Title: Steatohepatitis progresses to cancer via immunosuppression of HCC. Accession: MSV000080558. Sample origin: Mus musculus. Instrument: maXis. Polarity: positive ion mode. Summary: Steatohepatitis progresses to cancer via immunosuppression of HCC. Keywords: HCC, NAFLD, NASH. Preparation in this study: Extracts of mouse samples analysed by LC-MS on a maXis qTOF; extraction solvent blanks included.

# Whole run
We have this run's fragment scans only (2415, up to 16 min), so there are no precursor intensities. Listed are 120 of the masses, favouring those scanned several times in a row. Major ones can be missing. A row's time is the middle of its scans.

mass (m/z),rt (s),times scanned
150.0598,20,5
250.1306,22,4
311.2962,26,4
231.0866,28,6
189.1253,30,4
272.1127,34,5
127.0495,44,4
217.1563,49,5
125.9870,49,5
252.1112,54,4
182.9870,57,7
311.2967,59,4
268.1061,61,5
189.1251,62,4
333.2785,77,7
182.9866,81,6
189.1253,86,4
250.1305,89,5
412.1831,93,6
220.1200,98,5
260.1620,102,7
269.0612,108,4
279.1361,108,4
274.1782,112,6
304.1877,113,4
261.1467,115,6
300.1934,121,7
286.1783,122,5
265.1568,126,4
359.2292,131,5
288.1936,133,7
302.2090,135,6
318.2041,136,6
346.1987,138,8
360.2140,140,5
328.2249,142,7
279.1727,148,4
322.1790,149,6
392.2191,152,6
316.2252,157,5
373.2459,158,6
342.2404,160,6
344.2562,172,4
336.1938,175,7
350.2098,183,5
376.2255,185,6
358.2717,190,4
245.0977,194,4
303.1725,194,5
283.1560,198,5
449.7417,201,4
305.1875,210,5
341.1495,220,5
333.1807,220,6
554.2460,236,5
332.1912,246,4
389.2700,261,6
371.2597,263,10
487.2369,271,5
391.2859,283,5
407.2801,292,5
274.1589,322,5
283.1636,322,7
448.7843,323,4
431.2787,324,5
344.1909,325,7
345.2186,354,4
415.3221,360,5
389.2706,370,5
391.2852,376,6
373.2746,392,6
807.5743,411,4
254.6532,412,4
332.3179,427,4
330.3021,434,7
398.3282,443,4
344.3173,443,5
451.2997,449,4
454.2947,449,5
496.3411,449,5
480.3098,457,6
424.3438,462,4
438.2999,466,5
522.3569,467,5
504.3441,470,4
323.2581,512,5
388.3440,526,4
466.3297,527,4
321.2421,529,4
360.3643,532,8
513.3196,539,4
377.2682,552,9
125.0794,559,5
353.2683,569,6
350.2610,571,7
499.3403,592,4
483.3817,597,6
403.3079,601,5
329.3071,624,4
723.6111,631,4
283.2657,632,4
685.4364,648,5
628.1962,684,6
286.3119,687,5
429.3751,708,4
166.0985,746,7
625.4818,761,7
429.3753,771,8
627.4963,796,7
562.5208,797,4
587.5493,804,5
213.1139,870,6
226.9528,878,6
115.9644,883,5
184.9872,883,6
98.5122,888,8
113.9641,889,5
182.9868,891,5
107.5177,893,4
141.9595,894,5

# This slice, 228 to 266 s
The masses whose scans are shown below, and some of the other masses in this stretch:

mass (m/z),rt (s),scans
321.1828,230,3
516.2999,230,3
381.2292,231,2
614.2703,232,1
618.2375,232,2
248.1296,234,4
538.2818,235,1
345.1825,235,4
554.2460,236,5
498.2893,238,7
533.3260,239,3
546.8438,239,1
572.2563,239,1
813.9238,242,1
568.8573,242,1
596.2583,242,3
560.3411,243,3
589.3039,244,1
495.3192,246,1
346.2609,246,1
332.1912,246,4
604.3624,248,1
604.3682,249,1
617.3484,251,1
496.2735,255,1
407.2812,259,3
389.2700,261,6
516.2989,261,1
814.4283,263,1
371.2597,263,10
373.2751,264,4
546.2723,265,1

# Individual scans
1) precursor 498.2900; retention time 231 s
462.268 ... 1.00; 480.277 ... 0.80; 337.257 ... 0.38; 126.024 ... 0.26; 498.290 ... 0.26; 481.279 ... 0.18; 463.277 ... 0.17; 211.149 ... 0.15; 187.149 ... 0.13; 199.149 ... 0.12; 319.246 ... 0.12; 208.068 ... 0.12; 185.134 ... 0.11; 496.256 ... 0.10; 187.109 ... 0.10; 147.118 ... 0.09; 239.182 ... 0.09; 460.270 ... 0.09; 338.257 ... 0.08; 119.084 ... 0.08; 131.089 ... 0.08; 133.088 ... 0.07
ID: The ion is C26H44NO6S+. Class: Steroids and steroid derivatives.
Fragment ions: 131.089: C7H15S+; 147.118: C11H15+; 187.149: C14H19+; 199.149: C15H19+; 211.149: C16H19+; 338.257: C16H36NO6+; 460.270: C23H42NO6S+ (loss of C3H2); 462.268: C26H40NO4S+ (loss of 2 H2O); 480.277: C26H42NO5S+ (loss of H2O); 498.290: precursor

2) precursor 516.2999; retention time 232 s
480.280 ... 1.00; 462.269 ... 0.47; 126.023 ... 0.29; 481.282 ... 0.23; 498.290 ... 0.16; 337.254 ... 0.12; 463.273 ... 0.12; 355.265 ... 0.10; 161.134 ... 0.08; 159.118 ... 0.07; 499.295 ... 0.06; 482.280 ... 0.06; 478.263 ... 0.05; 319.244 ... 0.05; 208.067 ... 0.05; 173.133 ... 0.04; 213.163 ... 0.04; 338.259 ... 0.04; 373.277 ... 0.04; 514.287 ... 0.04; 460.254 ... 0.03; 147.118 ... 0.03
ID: C26H45NO7S, [M+H]+: taurohyocholic acid or an isomer (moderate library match). OS(=O)(=O)CCNC(=O)CCC(C)C1CCC2C3C(O)C(O)C4CC(O)CCC4(C)C3CCC12C. Class: Steroids and steroid derivatives.
Fragment ions: 126.023: C2H8NO3S+; 462.269: C26H40NO4S+ (loss of 3 H2O); 480.280: C26H42NO5S+ (loss of 2 H2O); 498.290: C26H44NO6S+ (loss of H2O)

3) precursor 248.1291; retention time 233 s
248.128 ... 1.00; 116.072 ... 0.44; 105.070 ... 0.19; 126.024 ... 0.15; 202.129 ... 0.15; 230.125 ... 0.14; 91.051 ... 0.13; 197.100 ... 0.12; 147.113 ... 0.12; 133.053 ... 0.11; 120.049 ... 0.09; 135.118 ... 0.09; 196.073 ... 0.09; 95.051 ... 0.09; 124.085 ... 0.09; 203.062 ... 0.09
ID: Ion C14H18NO3+, likely [M+H]+ of C14H17NO3; structure open.

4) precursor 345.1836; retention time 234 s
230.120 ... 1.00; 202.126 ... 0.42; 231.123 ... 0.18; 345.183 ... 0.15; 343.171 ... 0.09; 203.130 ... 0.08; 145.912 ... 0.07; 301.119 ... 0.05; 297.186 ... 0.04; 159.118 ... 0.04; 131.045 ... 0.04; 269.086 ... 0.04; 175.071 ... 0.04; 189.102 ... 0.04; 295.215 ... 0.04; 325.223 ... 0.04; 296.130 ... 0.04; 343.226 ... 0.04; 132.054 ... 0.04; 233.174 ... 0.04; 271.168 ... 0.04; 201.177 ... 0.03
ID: Ion C19H25N2O4+, likely [M+H]+ of C19H24N2O4; structure open. A better scan would help confirm this.
Fragment ions: 131.045: C4H7N2O3+; 159.118: C12H15+; 175.071: C6H11N2O4+; 230.120: C14H16NO2+; 301.119: C16H17N2O4+ (loss of C3H8); 345.183: precursor

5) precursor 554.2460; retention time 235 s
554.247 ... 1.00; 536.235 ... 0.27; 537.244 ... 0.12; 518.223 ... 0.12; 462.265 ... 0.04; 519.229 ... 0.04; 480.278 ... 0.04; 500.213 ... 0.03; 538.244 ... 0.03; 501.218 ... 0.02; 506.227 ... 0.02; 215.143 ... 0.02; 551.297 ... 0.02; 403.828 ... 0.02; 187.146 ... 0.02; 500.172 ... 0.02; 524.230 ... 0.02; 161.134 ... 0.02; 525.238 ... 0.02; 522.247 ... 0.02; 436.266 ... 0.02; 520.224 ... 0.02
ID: Precursor loses H2O to 536.235, 2 H2O to 518.223, 3 H2O to 500.213. Tentative formulas, best first: C31H35F3N3OS+ 0.33.

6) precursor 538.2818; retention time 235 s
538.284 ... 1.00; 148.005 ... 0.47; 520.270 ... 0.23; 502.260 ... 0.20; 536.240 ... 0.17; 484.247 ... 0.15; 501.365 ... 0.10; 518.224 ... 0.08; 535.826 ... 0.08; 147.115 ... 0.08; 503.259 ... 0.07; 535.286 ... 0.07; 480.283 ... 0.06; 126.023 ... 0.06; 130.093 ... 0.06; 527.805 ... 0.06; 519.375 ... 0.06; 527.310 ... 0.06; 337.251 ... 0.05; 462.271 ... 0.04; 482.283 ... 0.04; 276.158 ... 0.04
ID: Appears at about the same time as scan 2, and together they fit one molecule, C26H45NO7S, as [M+H]+ there and [M+Na]+ here. The ion is then C26H45NNaO7S+.
Fragment ions: 126.023: C2H8NO3S+; 462.271: C26H40NO4S+; 520.270: C26H43NNaO6S+ (loss of H2O); 538.284: precursor

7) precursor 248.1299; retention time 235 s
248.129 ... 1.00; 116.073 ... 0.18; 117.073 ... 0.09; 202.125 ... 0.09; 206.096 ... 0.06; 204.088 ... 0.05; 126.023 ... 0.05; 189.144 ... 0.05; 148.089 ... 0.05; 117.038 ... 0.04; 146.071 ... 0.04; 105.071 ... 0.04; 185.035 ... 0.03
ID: Tentative composition C14H18NO3+. A better scan would help confirm this.

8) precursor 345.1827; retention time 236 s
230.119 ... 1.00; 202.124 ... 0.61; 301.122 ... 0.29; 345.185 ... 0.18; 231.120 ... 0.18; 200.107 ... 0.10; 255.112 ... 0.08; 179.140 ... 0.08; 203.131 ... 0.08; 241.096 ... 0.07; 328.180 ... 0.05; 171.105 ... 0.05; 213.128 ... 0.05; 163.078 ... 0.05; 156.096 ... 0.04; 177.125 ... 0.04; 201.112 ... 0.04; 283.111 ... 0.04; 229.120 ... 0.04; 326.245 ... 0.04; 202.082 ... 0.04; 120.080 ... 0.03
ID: Ion C19H25N2O4+, likely [M+H]+ of C19H24N2O4; structure open. A better scan would help confirm this.
Fragment ions: 177.125: C7H17N2O3+; 179.140: C7H19N2O3+; 200.107: C13H14NO+; 202.124: C13H16NO+; 213.128: C15H17O+; 230.119: C14H16NO2+; 241.096: C14H13N2O2+; 255.112: C15H15N2O2+ (loss of C4H10O2); 345.185: precursor

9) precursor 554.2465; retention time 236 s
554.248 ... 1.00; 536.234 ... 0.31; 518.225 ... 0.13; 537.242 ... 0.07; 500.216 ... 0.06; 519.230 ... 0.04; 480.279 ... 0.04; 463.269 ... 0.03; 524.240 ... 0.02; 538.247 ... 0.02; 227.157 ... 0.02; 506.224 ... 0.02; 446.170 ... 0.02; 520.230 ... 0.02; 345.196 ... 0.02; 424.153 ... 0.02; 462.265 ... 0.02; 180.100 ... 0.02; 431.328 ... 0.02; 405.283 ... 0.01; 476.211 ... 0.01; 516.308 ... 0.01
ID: Precursor loses H2O to 536.234, 2 H2O to 518.225, 3 H2O to 500.216.

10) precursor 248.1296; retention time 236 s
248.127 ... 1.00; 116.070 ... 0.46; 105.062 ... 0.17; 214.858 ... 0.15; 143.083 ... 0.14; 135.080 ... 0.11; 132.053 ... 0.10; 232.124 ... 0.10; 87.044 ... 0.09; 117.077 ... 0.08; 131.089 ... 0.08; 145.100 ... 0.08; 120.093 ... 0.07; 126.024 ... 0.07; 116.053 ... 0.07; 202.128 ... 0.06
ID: The ion is C14H18NO3+. A better scan would help confirm this.

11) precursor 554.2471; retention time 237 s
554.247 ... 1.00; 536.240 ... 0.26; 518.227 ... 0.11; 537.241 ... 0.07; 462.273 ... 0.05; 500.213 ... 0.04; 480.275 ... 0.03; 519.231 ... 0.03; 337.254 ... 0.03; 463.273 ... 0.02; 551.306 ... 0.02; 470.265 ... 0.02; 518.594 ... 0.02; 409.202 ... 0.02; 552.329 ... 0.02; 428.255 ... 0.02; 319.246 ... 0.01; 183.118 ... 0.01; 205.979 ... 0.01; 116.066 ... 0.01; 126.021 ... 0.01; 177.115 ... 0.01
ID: Precursor loses H2O to 536.240, 2 H2O to 518.227, 3 H2O to 500.213.

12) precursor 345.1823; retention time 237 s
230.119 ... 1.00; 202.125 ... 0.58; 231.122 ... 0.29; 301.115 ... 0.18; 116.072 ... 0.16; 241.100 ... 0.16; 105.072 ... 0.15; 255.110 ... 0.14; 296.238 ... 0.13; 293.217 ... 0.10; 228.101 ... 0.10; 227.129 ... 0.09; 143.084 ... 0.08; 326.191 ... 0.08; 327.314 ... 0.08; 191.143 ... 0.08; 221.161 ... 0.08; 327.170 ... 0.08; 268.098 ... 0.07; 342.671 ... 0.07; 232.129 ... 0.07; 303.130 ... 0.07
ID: Ion C19H25N2O4+, likely [M+H]+ of C19H24N2O4; structure open. A better scan would help confirm this.
Fragment ions: 116.072: C5H10NO2+; 143.084: C11H11+; 191.143: C13H19O+; 227.129: C12H19O4+; 228.101: C14H14NO2+; 230.119: C14H16NO2+; 255.110: C15H15N2O2+ (loss of C4H10O2); 268.098: C16H14NO3+; 301.115: C16H17N2O4+ (loss of C3H8); 303.130: C16H19N2O4+ (loss of C3H6); 327.170: C19H23N2O3+ (loss of H2O)

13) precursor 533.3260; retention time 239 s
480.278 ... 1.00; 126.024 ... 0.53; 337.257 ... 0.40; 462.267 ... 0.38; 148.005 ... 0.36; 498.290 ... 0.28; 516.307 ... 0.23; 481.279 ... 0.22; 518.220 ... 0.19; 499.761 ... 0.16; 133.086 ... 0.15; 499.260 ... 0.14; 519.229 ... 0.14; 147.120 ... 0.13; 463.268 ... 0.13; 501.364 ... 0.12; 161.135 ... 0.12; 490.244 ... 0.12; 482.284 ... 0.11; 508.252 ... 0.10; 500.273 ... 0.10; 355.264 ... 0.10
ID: [M+NH4]+ of C26H45NO7S; a weak lead is Taurocholic acid, CC(CCC(=O)NCCS(=O)(=O)O)C1CCC2C3C(O)CC4CC(O)CCC4(C)C3CC(O)C12C or something close to it. Class: Steroids and steroid derivatives.
Fragment ions: 126.024: C2H8NO3S+; 147.120: C8H19S+; 148.005: C4H6NO3S+; 161.135: C9H21S+; 462.267: C26H40NO4S+; 480.278: C26H42NO5S+ (loss of 2 H2O + NH3); 498.290: C26H44NO6S+ (loss of H2O + NH3)

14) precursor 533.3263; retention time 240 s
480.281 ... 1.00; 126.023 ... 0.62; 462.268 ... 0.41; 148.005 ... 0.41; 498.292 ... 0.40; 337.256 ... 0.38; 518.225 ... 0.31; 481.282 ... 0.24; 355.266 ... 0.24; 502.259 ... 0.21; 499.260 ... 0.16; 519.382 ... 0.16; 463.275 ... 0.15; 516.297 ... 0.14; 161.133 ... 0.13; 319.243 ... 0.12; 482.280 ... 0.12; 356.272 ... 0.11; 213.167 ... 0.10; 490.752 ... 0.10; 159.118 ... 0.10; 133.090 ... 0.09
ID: [M+NH4]+ of C26H45NO7S; a weak lead is taurohyocholic acid, CC(CCC(=O)NCCS(=O)(=O)O)C1CCC2C3C(O)C(O)C4CC(O)CCC4(C)C3CCC12C or something close to it. Class: Steroids and steroid derivatives.
Ranked candidates for C26H45NO7S [M+NH4]+: taurohyocholic acid, CC(CCC(=O)NCCS(=O)(=O)O)C1CCC2C3C(O)C(O)C4CC(O)CCC4(C)C3CCC12C (14%); other (86%)
Fragment ions: 126.023: C2H8NO3S+; 148.005: C4H6NO3S+; 161.133: C12H17+; 213.167: C13H25S+; 462.268: C26H40NO4S+; 480.281: C26H42NO5S+ (loss of 2 H2O + NH3); 498.292: C26H44NO6S+ (loss of H2O + NH3); 516.297: C26H46NO7S+ (loss of NH3)

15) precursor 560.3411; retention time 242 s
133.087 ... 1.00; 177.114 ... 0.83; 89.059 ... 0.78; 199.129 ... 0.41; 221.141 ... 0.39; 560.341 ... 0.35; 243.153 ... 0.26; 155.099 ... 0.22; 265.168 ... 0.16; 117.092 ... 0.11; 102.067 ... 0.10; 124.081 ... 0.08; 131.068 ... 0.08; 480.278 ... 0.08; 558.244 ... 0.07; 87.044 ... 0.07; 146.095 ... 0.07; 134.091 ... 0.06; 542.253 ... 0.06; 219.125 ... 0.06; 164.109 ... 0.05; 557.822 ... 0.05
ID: Small ions: 117.092 C6H13O2+, 89.059 C4H9O2+, 87.044 C4H7O2+. Commonly read as 89.059 (polyethylene glycol unit), though other structures fit.

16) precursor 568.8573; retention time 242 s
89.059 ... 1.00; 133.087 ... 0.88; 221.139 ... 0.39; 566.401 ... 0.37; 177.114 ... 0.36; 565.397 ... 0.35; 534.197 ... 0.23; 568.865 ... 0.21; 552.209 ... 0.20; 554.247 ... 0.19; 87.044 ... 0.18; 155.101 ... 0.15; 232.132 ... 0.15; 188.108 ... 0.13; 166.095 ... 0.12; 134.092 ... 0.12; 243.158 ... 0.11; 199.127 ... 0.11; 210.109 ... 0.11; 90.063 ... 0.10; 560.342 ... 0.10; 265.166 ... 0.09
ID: Small ions: 89.059 C4H9O2+, 87.044 C4H7O2+. Commonly read as 89.059 (polyethylene glycol unit), though other structures fit.

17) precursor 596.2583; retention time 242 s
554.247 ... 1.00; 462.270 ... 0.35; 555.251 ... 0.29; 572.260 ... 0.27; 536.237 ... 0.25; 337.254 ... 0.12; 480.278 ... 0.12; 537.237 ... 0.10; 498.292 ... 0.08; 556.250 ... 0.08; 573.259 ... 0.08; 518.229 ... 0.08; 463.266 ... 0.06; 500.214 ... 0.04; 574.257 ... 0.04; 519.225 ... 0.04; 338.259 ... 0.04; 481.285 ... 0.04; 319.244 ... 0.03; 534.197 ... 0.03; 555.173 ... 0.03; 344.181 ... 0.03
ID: Ion C26H46NO10S2+, likely [M+H]+ of C26H45NO10S2; structure open. Class: Steroids and steroid derivatives.
Ranked candidates for C26H45NO10S2 [M+H]+: 3-Sulfocholyltaurine, CC(CCC(=O)NCCS(=O)(=O)O)C1CCC2C3C(O)CC4CC(OS(=O)(=O)O)CCC4(C)C3CC(O)C12C (45%); CC(CCC(=O)NCCS(=O)(=O)O)C1CCC2C3C(OS(=O)(=O)O)CC4CC(O)CCC4(C)C3CC(O)C12C (7%); other (48%)
Fragment ions: 498.292: C26H44NO6S+ (loss of H2O4S); 500.214: C24H38NO6S2+; 518.229: C24H40NO7S2+ (loss of C2H6O3); 536.237: C24H42NO8S2+ (loss of C2H4O2); 554.247: C24H44NO9S2+ (loss of C2H2O)

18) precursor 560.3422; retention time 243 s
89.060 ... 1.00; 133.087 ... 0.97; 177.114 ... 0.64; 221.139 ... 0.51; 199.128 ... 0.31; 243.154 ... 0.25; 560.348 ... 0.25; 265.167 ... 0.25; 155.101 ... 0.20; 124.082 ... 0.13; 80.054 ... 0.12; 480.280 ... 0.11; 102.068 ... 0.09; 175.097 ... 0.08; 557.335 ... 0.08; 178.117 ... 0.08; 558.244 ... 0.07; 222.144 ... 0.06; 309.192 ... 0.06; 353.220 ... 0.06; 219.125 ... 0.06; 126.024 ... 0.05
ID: Small ions: 89.060 C4H9O2+. Commonly read as 89.060 (polyethylene glycol unit), though other structures fit.

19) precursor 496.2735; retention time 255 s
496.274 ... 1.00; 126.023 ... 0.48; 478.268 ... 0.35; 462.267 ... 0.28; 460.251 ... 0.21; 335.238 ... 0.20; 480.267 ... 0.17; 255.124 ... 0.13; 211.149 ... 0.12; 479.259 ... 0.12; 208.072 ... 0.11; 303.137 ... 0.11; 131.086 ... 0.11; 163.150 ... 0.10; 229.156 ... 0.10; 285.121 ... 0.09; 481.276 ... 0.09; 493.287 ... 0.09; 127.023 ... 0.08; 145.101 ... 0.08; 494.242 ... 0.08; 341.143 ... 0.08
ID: The ion is C26H42NO6S+. Class: Steroids and steroid derivatives.
Ranked candidates for C26H43NO7S [M+H-H2O]+: 7-oxo-taurodeoxycholate, CC(CCC(=O)NCCS(=O)(=O)O)C1CCC2C3C(=O)CC4CC(O)CCC4(C)C3CC(O)C12C (14%); other (86%)
Fragment ions: 126.023: C2H8NO3S+; 131.086: C10H11+; 145.101: C11H13+; 341.143: C17H25O5S+; 460.251: C26H38NO4S+ (loss of 2 H2O); 496.274: precursor

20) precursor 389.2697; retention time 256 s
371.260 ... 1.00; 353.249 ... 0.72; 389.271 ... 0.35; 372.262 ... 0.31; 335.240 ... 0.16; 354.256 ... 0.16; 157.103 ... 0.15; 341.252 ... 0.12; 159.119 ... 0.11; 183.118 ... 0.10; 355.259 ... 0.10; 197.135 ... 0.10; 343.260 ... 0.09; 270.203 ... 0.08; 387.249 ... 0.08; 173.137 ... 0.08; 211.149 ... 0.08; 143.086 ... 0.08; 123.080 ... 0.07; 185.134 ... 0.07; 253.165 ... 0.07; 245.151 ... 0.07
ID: The ion is C24H37O4+. Class: Steroids and steroid derivatives.
Fragment ions: 123.080: C8H11O+; 143.086: C11H11+; 157.103: C12H13+; 183.118: C14H15+; 185.134: C14H17+; 211.149: C16H19+; 245.151: C16H21O2+; 335.240: C24H31O+ (loss of 3 H2O); 343.260: C23H35O2+ (loss of CH2O2); 353.249: C24H33O2+ (loss of 2 H2O); 371.260: C24H35O3+ (loss of H2O); 389.271: precursor

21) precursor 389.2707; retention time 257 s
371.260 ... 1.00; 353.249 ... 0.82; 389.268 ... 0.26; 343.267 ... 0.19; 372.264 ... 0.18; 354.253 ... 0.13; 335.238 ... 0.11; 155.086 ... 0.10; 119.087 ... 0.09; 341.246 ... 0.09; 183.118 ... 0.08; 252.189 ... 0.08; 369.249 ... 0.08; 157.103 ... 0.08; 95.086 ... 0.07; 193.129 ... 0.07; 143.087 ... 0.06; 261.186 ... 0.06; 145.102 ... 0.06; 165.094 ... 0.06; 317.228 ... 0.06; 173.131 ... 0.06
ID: The ion is C24H37O4+. Class: Steroids and steroid derivatives.
Ranked candidates: 3beta-Hydroxy-11-oxo-5beta-chol-8-en-24-oic Acid, CC(CCC(=O)O)C1CCC2C3=C(C(=O)CC21C)C1(C)CCC(O)CC1CC3 as [M+H]+ (4%); 3,12-Diketocholanic acid, CC(CCC(=O)O)C1CCC2C3CCC4CC(=O)CCC4(C)C3CC(=O)C12C as [M+H]+ (4%); 3beta,7alpha,12alpha-Trihydroxychol-5-en-24-oic Acid, CC(CCC(=O)O)C1CCC2C3C(O)C=C4CC(O)CCC4(C)C3CC(O)C12C as [M+H-H2O]+ (3%); other (89%)
Fragment ions: 95.086: C7H11+; 119.087: C9H11+; 143.087: C11H11+; 145.102: C11H13+; 155.086: C12H11+; 173.131: C13H17+; 183.118: C14H15+; 261.186: C17H25O2+; 317.228: C24H29+; 335.238: C24H31O+ (loss of 3 H2O); 341.246: C23H33O2+ (loss of CH4O2); 353.249: C24H33O2+ (loss of 2 H2O); 371.260: C24H35O3+ (loss of H2O); 389.268: precursor

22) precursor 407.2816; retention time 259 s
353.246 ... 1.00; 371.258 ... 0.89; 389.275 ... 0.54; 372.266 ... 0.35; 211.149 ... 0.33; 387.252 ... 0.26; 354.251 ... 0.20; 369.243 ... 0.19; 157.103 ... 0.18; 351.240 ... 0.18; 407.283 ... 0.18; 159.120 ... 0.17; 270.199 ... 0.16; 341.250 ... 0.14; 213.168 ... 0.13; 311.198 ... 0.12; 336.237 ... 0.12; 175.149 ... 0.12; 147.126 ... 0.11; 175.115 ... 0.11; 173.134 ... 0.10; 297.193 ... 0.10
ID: The ion is C24H39O5+. Class: Steroids and steroid derivatives.
Fragment ions: 173.134: C13H17+; 175.149: C13H19+; 211.149: C16H19+; 311.198: C21H27O2+; 341.250: C23H33O2+; 353.246: C24H33O2+ (loss of 3 H2O); 371.258: C24H35O3+ (loss of 2 H2O); 407.283: precursor

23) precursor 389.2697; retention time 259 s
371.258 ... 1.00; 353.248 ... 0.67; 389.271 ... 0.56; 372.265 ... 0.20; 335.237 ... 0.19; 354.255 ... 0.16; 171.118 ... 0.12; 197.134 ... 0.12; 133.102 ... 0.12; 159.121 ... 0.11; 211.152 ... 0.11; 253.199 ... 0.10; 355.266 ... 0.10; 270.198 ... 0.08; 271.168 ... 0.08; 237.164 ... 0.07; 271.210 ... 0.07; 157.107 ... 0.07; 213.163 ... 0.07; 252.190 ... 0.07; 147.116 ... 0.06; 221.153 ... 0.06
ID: The ion is C24H37O4+. Class: Steroids and steroid derivatives.
Fragment ions: 133.102: C10H13+; 147.116: C11H15+; 171.118: C13H15+; 197.134: C15H17+; 213.163: C16H21+; 221.153: C14H21O2+; 271.168: C18H23O2+; 335.237: C24H31O+ (loss of 3 H2O); 353.248: C24H33O2+ (loss of 2 H2O); 371.258: C24H35O3+ (loss of H2O); 389.271: precursor

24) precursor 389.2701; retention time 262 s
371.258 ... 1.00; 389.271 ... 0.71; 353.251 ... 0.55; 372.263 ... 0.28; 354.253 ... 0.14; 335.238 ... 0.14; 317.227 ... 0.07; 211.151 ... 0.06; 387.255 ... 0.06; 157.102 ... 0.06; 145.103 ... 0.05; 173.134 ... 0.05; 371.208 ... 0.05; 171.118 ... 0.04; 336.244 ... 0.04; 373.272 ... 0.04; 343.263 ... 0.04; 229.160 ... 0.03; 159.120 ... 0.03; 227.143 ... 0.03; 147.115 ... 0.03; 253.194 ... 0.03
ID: The ion is C24H37O4+. Class: Steroids and steroid derivatives.
Fragment ions: 145.103: C11H13+; 157.102: C12H13+; 171.118: C13H15+; 317.227: C24H29+; 335.238: C24H31O+ (loss of 3 H2O); 353.251: C24H33O2+ (loss of 2 H2O); 371.258: C24H35O3+ (loss of H2O); 389.271: precursor

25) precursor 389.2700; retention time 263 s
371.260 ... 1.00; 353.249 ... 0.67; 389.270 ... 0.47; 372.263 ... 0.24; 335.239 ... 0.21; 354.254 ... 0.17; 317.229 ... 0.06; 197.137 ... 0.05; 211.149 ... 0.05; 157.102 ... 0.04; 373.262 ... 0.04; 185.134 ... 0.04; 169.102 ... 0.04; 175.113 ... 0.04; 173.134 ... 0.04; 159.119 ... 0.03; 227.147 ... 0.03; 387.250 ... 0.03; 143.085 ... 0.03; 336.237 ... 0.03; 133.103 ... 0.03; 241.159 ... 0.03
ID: The ion is C24H37O4+. Class: Steroids and steroid derivatives.
Fragment ions: 157.102: C12H13+; 169.102: C13H13+; 211.149: C16H19+; 317.229: C24H29+; 335.239: C24H31O+ (loss of 3 H2O); 353.249: C24H33O2+ (loss of 2 H2O); 371.260: C24H35O3+ (loss of H2O); 389.270: precursor

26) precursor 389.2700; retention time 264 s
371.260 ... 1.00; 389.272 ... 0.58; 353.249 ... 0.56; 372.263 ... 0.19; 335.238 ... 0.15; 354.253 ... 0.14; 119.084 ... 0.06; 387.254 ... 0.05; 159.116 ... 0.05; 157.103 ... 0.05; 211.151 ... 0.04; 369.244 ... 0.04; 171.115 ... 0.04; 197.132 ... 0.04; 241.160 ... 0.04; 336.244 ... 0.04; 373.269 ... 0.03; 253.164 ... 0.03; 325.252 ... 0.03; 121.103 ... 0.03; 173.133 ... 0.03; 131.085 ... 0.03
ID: The ion is C24H37O4+. Class: Steroids and steroid derivatives.
Fragment ions: 119.084: C9H11+; 159.116: C12H15+; 335.238: C24H31O+ (loss of 3 H2O); 353.249: C24H33O2+ (loss of 2 H2O); 371.260: C24H35O3+ (loss of H2O); 389.272: precursor

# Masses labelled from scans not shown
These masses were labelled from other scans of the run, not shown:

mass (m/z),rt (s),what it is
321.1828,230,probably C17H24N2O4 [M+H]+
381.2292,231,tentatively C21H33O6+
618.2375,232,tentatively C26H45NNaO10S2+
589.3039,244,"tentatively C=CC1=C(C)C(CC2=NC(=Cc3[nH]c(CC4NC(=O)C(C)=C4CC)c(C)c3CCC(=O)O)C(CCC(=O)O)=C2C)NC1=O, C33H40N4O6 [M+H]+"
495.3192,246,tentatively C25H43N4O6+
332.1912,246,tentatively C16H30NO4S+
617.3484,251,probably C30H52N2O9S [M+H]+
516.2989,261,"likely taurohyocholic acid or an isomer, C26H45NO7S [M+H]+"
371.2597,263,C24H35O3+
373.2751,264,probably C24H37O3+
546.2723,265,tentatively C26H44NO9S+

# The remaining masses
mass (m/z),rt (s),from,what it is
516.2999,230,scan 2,"tentatively taurohyocholic acid or an isomer, C26H45NO7S [M+H]+"
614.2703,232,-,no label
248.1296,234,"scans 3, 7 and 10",probably C14H17NO3 [M+H]+
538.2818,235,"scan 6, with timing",probably [M+Na]+ of the molecule that gives 516.2999 (tentatively taurohyocholic acid or an isomer)
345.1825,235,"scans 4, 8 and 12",probably C19H24N2O4 [M+H]+
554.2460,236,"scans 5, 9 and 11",no label
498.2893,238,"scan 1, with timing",probably [M+H-H2O]+ of the molecule that gives 533.3260 (tentatively Taurocholic acid or an isomer)
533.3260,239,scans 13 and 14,"tentatively Taurocholic acid or an isomer, C26H45NO7S [M+NH4]+"
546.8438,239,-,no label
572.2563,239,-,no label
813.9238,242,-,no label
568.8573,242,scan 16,no label
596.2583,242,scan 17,probably C26H45NO10S2 [M+H]+
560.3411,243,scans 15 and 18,no label
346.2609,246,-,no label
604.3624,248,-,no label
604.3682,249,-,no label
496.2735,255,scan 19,C26H42NO6S+
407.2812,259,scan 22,C24H39O5+
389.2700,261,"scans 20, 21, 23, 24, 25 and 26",C24H37O4+
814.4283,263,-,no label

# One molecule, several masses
- At 230 s, 2 masses probably come from one molecule, tentatively taurohyocholic acid or an isomer (C26H45NO7S): 516.2999 [M+H]+ and 538.2818 [M+Na]+.
- At 239 s, 2 masses probably come from one molecule, tentatively Taurocholic acid or an isomer (C26H45NO7S): 533.3260 [M+NH4]+ and 498.2893 [M+H-H2O]+.